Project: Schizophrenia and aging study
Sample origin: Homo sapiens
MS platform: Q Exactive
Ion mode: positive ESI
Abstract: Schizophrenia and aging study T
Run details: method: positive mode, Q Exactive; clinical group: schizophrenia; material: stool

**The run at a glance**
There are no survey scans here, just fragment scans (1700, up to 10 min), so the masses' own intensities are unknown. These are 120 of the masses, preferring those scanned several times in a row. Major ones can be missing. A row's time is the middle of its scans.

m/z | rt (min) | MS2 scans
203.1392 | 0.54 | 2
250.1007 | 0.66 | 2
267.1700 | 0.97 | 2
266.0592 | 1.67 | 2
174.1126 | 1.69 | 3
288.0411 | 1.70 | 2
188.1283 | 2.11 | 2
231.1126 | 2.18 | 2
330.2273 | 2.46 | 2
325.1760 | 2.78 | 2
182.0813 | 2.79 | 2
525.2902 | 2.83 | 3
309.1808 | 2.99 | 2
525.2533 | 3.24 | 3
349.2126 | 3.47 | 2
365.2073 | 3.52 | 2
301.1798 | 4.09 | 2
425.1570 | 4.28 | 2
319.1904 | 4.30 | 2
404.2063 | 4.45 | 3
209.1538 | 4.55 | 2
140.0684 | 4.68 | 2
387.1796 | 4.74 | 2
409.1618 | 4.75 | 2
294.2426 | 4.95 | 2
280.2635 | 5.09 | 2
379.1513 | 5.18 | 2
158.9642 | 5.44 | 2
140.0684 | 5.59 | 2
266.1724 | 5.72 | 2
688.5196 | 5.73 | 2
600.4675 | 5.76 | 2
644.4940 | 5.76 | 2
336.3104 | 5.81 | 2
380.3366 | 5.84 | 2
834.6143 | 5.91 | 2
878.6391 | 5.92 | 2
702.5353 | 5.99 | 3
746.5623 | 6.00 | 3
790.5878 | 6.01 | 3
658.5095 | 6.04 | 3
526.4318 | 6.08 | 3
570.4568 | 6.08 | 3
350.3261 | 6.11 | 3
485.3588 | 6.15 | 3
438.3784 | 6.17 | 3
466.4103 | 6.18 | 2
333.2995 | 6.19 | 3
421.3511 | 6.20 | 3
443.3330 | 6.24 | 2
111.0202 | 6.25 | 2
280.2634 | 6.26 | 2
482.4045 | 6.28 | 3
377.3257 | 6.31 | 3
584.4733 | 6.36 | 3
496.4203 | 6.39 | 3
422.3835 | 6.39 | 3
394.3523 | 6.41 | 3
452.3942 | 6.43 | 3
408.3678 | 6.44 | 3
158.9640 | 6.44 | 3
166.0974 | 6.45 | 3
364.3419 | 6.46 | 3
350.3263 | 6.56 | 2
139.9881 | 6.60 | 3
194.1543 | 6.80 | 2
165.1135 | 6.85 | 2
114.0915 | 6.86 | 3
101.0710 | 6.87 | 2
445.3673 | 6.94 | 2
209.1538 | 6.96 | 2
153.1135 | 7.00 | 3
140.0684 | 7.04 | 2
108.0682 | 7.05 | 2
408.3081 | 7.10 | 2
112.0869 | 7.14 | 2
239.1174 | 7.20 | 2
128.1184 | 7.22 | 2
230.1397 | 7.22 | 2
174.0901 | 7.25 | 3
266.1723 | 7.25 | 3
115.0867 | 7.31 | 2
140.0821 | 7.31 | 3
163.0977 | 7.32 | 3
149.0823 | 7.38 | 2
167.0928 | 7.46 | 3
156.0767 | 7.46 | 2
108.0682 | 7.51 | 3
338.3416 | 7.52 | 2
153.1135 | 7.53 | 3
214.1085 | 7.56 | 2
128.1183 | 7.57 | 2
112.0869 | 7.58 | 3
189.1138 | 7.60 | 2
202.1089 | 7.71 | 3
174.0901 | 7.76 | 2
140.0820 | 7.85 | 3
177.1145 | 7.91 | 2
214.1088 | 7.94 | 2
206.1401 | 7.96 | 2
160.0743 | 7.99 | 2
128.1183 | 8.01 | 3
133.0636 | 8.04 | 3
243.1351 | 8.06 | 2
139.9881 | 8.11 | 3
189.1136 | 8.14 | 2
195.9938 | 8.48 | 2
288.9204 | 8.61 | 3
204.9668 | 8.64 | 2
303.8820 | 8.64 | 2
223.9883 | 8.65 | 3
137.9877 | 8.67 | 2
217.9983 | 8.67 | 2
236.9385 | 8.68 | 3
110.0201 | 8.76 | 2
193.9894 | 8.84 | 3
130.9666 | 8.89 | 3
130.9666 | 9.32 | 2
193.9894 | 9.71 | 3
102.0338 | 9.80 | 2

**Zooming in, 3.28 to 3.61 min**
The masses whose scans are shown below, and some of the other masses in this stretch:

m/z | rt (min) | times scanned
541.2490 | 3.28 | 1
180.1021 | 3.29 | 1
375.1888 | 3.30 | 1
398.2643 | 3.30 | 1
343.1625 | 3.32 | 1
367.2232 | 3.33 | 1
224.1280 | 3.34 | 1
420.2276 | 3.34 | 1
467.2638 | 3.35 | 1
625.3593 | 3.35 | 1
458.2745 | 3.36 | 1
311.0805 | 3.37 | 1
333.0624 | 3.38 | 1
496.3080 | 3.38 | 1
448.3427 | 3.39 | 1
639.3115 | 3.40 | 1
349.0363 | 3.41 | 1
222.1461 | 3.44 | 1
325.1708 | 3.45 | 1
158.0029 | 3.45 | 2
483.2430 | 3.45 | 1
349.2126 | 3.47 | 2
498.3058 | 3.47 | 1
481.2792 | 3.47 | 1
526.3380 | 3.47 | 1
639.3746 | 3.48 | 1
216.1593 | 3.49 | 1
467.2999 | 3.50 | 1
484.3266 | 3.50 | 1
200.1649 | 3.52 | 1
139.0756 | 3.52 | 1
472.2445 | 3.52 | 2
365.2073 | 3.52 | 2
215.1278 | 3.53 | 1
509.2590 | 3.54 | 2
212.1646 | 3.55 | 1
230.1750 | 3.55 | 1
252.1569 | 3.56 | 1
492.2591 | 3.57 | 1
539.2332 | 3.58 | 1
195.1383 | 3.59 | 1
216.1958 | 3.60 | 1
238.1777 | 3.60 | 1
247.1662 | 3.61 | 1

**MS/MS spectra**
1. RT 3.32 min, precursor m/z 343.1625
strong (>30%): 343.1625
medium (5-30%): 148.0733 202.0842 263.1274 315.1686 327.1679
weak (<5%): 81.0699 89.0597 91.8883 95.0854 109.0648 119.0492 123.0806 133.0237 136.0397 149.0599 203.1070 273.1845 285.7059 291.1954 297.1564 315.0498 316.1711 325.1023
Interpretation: The ion is C17H24N2NaO4+.
Peak formulas, by exact mass: 343.1625: C17H24N2NaO4+ (precursor) | 315.1686: C16H24N2NaO3+ (CO lost) | 297.1564: C16H22N2NaO2+ (CH2O2 lost) | 263.1274: C15H19O4+ (C2H5N2Na lost) | 203.1070: C13H15O2+ | 202.0842: C10H13NNaO2+ | 149.0599: C9H9O2+ | 148.0733: C7H11NNaO+ | 136.0397: C7H6NO2+ | 133.0237: C3H5N2O4+ | 123.0806: C8H11O+ | 119.0492: C8H7O+ | 109.0648: C7H9O+ | 95.0854: C7H11+ | 81.0699: C6H9+

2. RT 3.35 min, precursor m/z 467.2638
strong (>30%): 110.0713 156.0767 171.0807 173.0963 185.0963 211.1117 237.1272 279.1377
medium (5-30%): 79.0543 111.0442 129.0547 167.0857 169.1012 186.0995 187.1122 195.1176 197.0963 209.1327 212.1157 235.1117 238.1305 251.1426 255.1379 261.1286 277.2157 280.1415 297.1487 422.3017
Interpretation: Best ion formula, uncertain: C25H39O8+.
Peak formulas, by exact mass: 277.2157: C18H29O2+ | 255.1379: C17H19O2+ | 251.1426: C18H19O+ | 237.1272: C17H17O+ | 235.1117: C17H15O+ | 211.1117: C15H15O+ | 209.1327: C16H17+ | 197.0963: C14H13O+ | 195.1176: C15H15+ | 187.1122: C13H15O+ | 185.0963: C13H13O+ | 173.0963: C12H13O+ | 171.0807: C12H11O+ | 169.1012: C13H13+ | 167.0857: C13H11+ | 129.0547: C6H9O3+ | 111.0442: C6H7O2+ | 79.0543: C6H7+

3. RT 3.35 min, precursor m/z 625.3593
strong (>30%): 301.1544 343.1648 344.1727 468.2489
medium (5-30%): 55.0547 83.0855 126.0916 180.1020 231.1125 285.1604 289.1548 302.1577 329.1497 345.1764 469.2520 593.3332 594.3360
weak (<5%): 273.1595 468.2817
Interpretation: C34H49N4O7+; most likely C34H48N4O7 as [M+H]+. No structure assigned. Class: Tetrapyrroles and derivatives.
Peak formulas, by exact mass: 593.3332: C33H45N4O6+ (CH4O lost) | 468.2489: C26H34N3O5+ | 344.1727: C19H24N2O4+• | 343.1648: C19H23N2O4+ | 329.1497: C18H21N2O4+ | 301.1544: C17H21N2O3+ | 289.1548: C16H21N2O3+ | 285.1604: C17H21N2O2+ | 273.1595: C16H21N2O2+ | 231.1125: C13H15N2O2+ | 180.1020: C10H14NO2+ | 126.0916: C7H12NO+ | 83.0855: C6H11+ | 55.0547: C4H7+

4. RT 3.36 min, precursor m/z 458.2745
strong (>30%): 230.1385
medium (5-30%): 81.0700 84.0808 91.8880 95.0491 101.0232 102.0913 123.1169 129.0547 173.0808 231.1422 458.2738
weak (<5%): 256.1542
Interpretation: C23H40NO8+; most likely C23H39NO8 as [M+H]+. No structure assigned. Class: Carboxylic acids and derivatives.
Peak formulas, by exact mass: 458.2738: C23H40NO8+ (precursor) | 256.1542: C13H22NO4+ | 230.1385: C11H20NO4+ | 173.0808: C8H13O4+ | 129.0547: C6H9O3+ | 123.1169: C9H15+ | 102.0913: C5H12NO+ | 101.0232: C4H5O3+ | 95.0491: C6H7O+ | 84.0808: C5H10N+ | 81.0700: C6H9+
Structure candidates for C23H39NO8 [M+H]+, most likely first: CCOC(=O)CCC(=O)OCCN1C(C)(C)CC(OC(=O)CCC(=O)OCC)CC1(C)C (in silico) (22%) | other (78%)

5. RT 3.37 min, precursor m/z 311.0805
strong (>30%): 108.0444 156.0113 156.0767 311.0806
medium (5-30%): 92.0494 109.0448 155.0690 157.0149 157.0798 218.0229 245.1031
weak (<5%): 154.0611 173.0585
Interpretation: Putatively Sulfadimethoxine (C12H14N4O4S, [M+H]+): COc1cc(NS(=O)(=O)c2ccc(N)cc2)nc(OC)n1 The isomer Sulfadoxine (COc1ncnc(NS(=O)(=O)c2ccc(N)cc2)c1OC) fits about as well.
Peak formulas, by exact mass: 311.0806: C12H15N4O4S+ (precursor) | 245.1031: C12H13N4O2+ (H2O2S lost) | 218.0229: C6H8N3O4S+ (C6H7N lost) | 156.0767: C6H10N3O2+ | 156.0113: C6H6NO2S+ | 154.0611: C6H8N3O2+ | 108.0444: C6H6NO+ | 92.0494: C6H6N+

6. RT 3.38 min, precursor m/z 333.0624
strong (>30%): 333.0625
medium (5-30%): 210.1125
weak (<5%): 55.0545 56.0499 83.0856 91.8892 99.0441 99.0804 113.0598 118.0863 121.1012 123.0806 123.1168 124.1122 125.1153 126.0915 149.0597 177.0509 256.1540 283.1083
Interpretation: Elutes with scan 5, and the two masses fit one molecule, C12H14N4O4S, as [M+H]+ there and [M+Na]+ here. The ion is then C12H14N4NaO4S+.

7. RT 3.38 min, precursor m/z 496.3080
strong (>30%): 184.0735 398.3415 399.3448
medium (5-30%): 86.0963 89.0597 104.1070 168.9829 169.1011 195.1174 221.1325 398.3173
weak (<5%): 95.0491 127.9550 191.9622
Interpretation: Small ions: 169.1011 C13H13+, 104.1070 C5H14NO+, 89.0597 C4H9O2+, 86.0963 C5H12N+.

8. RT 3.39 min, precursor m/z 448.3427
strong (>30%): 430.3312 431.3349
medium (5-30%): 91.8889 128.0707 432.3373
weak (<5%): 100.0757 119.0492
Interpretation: The ion is C27H46NO4+. Class: Steroids and steroid derivatives. This scan alone may not settle the call.
Peak formulas, by exact mass: 430.3312: C27H44NO3+ (H2O lost) | 128.0707: C6H10NO2+ | 119.0492: C8H7O+ | 100.0757: C5H10NO+

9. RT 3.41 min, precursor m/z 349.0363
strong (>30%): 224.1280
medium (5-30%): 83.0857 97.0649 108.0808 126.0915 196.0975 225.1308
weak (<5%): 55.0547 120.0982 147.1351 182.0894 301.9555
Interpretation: Appears at about the same time as scan 5, and together they fit one molecule, C12H14N4O4S, as [M+H]+ there and [M+K]+ here. So this ion is probably C12H14KN4O4S+.

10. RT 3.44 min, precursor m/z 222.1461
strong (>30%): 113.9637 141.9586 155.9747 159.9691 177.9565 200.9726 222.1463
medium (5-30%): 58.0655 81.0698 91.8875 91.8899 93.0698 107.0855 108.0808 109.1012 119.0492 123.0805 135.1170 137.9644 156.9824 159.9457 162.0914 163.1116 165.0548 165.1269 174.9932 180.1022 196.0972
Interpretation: Likely inorganic or metal-containing ion. This scan alone may not settle the call.

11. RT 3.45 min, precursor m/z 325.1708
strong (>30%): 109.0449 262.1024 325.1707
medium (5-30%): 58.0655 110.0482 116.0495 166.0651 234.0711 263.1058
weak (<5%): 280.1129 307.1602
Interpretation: [M+H]+ of Citalopram (C20H21FN2O); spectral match. CN(C)CCCC1(c2ccc(F)cc2)OCc2cc(C#N)ccc21.
Peak formulas, by exact mass: 325.1707: C20H22FN2O+ (precursor) | 307.1602: C20H20FN2+ (H2O lost) | 280.1129: C18H15FNO+ (C2H7N lost) | 262.1024: C18H13FN+ | 166.0651: C12H8N+ | 116.0495: C8H6N+ | 109.0449: C7H6F+ fluorobenzyl | 58.0655: C3H8N+ dimethyliminium

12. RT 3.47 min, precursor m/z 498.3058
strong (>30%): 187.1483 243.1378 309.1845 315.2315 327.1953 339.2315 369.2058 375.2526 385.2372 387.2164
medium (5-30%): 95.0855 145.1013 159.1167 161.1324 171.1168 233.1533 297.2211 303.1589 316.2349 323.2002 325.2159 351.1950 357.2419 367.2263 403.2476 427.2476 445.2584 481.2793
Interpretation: C26H44NO8+; most likely C26H40O8 as [M+NH4]+. No structure assigned.
Peak formulas, by exact mass: 481.2793: C26H41O8+ (NH3 lost) | 445.2584: C26H37O6+ (2 H2O + NH3 lost) | 427.2476: C26H35O5+ | 403.2476: C24H35O5+ | 387.2164: C23H31O5+ | 385.2372: C24H33O4+ | 375.2526: C23H35O4+ | 369.2058: C23H29O4+ | 367.2263: C24H31O3+ | 357.2419: C23H33O3+ | 351.1950: C23H27O3+ | 339.2315: C23H31O2+ | 315.2315: C21H31O2+ | 243.1378: C16H19O2+ | 233.1533: C15H21O2+ | 187.1483: C14H19+ | 171.1168: C13H15+ | 161.1324: C12H17+ | 159.1167: C12H15+ | 145.1013: C11H13+ | 95.0855: C7H11+

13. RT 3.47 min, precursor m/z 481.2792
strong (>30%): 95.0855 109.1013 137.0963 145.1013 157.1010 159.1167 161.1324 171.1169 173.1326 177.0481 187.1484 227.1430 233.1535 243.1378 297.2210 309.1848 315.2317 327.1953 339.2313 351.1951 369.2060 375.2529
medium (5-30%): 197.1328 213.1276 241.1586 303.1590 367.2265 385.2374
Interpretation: Appears at about the same time as scan 12, and the two masses fit one molecule, C26H40O8, as [M+NH4]+ there and [M+H]+ here. The ion is then C26H41O8+.
Peak formulas, by exact mass: 385.2374: C24H33O4+ | 375.2529: C23H35O4+ | 369.2060: C23H29O4+ | 367.2265: C24H31O3+ | 351.1951: C23H27O3+ | 339.2313: C23H31O2+ | 315.2317: C21H31O2+ | 303.1590: C18H23O4+ | 297.2210: C21H29O+ | 243.1378: C16H19O2+ | 241.1586: C17H21O+ | 233.1535: C15H21O2+ | 227.1430: C16H19O+ | 213.1276: C15H17O+ | 197.1328: C15H17+ | 187.1484: C14H19+ | 173.1326: C13H17+ | 171.1169: C13H15+ | 161.1324: C12H17+ | 159.1167: C12H15+ | 157.1010: C12H13+ | 145.1013: C11H13+ | 137.0963: C9H13O+ | 109.1013: C8H13+ | 95.0855: C7H11+

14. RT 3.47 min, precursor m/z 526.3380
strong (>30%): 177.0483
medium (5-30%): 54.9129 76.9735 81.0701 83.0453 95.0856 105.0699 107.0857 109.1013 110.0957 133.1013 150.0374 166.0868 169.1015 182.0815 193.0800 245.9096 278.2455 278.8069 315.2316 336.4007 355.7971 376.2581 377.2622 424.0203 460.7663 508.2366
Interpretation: Best ion formula, uncertain: C28H48NO8+.

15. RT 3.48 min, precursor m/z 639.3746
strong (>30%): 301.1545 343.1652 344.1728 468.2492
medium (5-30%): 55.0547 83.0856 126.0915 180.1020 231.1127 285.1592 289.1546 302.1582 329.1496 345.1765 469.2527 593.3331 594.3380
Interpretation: Best ion formula, uncertain: C35H51N4O7+.
Peak formulas, by exact mass: 593.3331: C33H45N4O6+ (C2H6O lost) | 468.2492: C26H34N3O5+ | 344.1728: C19H24N2O4+• | 343.1652: C19H23N2O4+ | 329.1496: C18H21N2O4+ | 301.1545: C17H21N2O3+ | 289.1546: C16H21N2O3+ | 285.1592: C17H21N2O2+ | 231.1127: C13H15N2O2+ | 180.1020: C10H14NO2+ | 126.0915: C7H12NO+ | 83.0856: C6H11+ | 55.0547: C4H7+

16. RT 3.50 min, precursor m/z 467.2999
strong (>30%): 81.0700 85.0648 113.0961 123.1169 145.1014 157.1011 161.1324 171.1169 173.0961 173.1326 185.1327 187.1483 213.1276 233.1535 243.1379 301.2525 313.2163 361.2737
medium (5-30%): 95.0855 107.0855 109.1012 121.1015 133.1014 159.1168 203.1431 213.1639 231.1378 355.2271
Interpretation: The ion is C26H43O7+.
Peak formulas, by exact mass: 361.2737: C23H37O3+ | 355.2271: C23H31O3+ | 301.2525: C21H33O+ | 243.1379: C16H19O2+ | 233.1535: C15H21O2+ | 231.1378: C15H19O2+ | 213.1639: C16H21+ | 213.1276: C15H17O+ | 203.1431: C14H19O+ | 187.1483: C14H19+ | 185.1327: C14H17+ | 173.1326: C13H17+ | 173.0961: C12H13O+ | 171.1169: C13H15+ | 161.1324: C12H17+ | 159.1168: C12H15+ | 157.1011: C12H13+ | 145.1014: C11H13+ | 133.1014: C10H13+ | 123.1169: C9H15+ | 121.1015: C9H13+ | 113.0961: C7H13O+ | 109.1012: C8H13+ | 107.0855: C8H11+ | 95.0855: C7H11+ | 85.0648: C5H9O+ | 81.0700: C6H9+

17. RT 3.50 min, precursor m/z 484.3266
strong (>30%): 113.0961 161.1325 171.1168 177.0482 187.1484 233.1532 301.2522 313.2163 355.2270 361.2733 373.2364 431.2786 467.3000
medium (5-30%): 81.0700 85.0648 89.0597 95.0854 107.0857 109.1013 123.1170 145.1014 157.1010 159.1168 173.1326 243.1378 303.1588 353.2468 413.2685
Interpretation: Best ion formula, uncertain: C26H46NO7+.
Peak formulas, by exact mass: 467.3000: C26H43O7+ (NH3 lost) | 431.2786: C26H39O5+ (2 H2O + NH3 lost) | 413.2685: C26H37O4+ | 373.2364: C23H33O4+ | 361.2733: C23H37O3+ | 355.2270: C23H31O3+ | 353.2468: C24H33O2+ | 301.2522: C21H33O+ | 243.1378: C16H19O2+ | 233.1532: C15H21O2+ | 187.1484: C14H19+ | 173.1326: C13H17+ | 171.1168: C13H15+ | 161.1325: C12H17+ | 159.1168: C12H15+ | 157.1010: C12H13+ | 145.1014: C11H13+ | 123.1170: C9H15+ | 113.0961: C7H13O+ | 109.1013: C8H13+ | 107.0857: C8H11+ | 95.0854: C7H11+ | 85.0648: C5H9O+ | 81.0700: C6H9+

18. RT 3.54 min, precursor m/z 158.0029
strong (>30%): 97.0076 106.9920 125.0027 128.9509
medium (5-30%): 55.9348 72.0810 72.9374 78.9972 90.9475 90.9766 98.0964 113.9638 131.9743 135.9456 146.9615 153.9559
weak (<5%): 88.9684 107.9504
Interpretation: Unassigned.

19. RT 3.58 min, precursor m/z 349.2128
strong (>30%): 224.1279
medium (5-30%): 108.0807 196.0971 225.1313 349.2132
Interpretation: Best ion formula, uncertain: C19H29N2O4+. This scan alone may not settle the call.
Peak formulas, by exact mass: 349.2132: C19H29N2O4+ (precursor) | 224.1279: C12H18NO3+ | 196.0971: C10H14NO3+ | 108.0807: C7H10N+

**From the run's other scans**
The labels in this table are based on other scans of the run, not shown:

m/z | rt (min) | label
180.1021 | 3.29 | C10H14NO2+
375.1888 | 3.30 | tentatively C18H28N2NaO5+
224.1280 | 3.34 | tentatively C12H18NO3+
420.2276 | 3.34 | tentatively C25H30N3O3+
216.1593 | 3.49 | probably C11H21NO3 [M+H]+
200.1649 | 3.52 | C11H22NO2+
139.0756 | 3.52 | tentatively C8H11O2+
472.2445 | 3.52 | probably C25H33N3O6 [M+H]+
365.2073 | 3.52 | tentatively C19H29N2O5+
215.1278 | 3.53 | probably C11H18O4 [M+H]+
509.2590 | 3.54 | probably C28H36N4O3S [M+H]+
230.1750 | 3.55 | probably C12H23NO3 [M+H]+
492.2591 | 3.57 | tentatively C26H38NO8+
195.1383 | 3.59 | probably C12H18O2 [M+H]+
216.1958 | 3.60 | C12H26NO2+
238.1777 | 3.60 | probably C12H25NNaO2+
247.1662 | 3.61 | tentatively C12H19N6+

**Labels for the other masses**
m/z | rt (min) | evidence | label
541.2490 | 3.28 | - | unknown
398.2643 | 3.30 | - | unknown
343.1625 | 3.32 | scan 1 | C17H24N2NaO4+
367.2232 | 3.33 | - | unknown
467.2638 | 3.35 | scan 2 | tentatively C25H39O8+
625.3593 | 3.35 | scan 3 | probably C34H48N4O7 [M+H]+
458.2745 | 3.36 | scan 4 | probably C23H39NO8 [M+H]+
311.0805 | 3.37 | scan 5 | putatively Sulfadimethoxine or an isomer, C12H14N4O4S [M+H]+, often an added standard
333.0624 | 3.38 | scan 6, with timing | probably [M+Na]+ of the molecule that gives 311.0805 (putatively Sulfadimethoxine or an isomer), often an added standard
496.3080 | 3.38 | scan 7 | unknown
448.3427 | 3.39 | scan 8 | probably C27H46NO4+
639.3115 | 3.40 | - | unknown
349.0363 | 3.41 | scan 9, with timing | probably [M+K]+ of the molecule that gives 311.0805 (putatively Sulfadimethoxine or an isomer), often an added standard
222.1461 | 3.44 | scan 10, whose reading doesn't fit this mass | unknown
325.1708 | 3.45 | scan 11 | putatively Citalopram, C20H21FN2O [M+H]+
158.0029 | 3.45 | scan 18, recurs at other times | unknown (perhaps background, or a peak's tail)
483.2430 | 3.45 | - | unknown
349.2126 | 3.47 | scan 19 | tentatively C19H29N2O4+
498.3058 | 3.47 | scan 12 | probably C26H40O8 [M+NH4]+
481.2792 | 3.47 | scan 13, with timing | probably [M+H]+ of the molecule that gives 498.3058 (C26H40O8)
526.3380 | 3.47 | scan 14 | tentatively C28H48NO8+
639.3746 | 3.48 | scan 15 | tentatively C35H51N4O7+
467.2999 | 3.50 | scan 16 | C26H43O7+
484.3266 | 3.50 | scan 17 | tentatively C26H46NO7+
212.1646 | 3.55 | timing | probably [M+H-H2O]+ of the molecule that gives 230.1750 (C12H23NO3)
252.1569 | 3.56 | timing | probably [M+Na]+ of the molecule that gives 230.1750 (C12H23NO3)
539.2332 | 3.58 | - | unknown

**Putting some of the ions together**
- At 3.37 min, 3 masses probably come from one molecule, putatively Sulfadimethoxine or an isomer (C12H14N4O4S), often an added standard: 311.0805 [M+H]+, 333.0624 [M+Na]+ and 349.0363 [M+K]+.
- At 3.47 min, 2 masses probably come from one molecule, C26H40O8: 498.3058 [M+NH4]+ and 481.2792 [M+H]+.
- At 3.55 min, 3 masses probably come from one molecule, C12H23NO3: 230.1750 [M+H]+, 252.1569 [M+Na]+ and 212.1646 [M+H-H2O]+.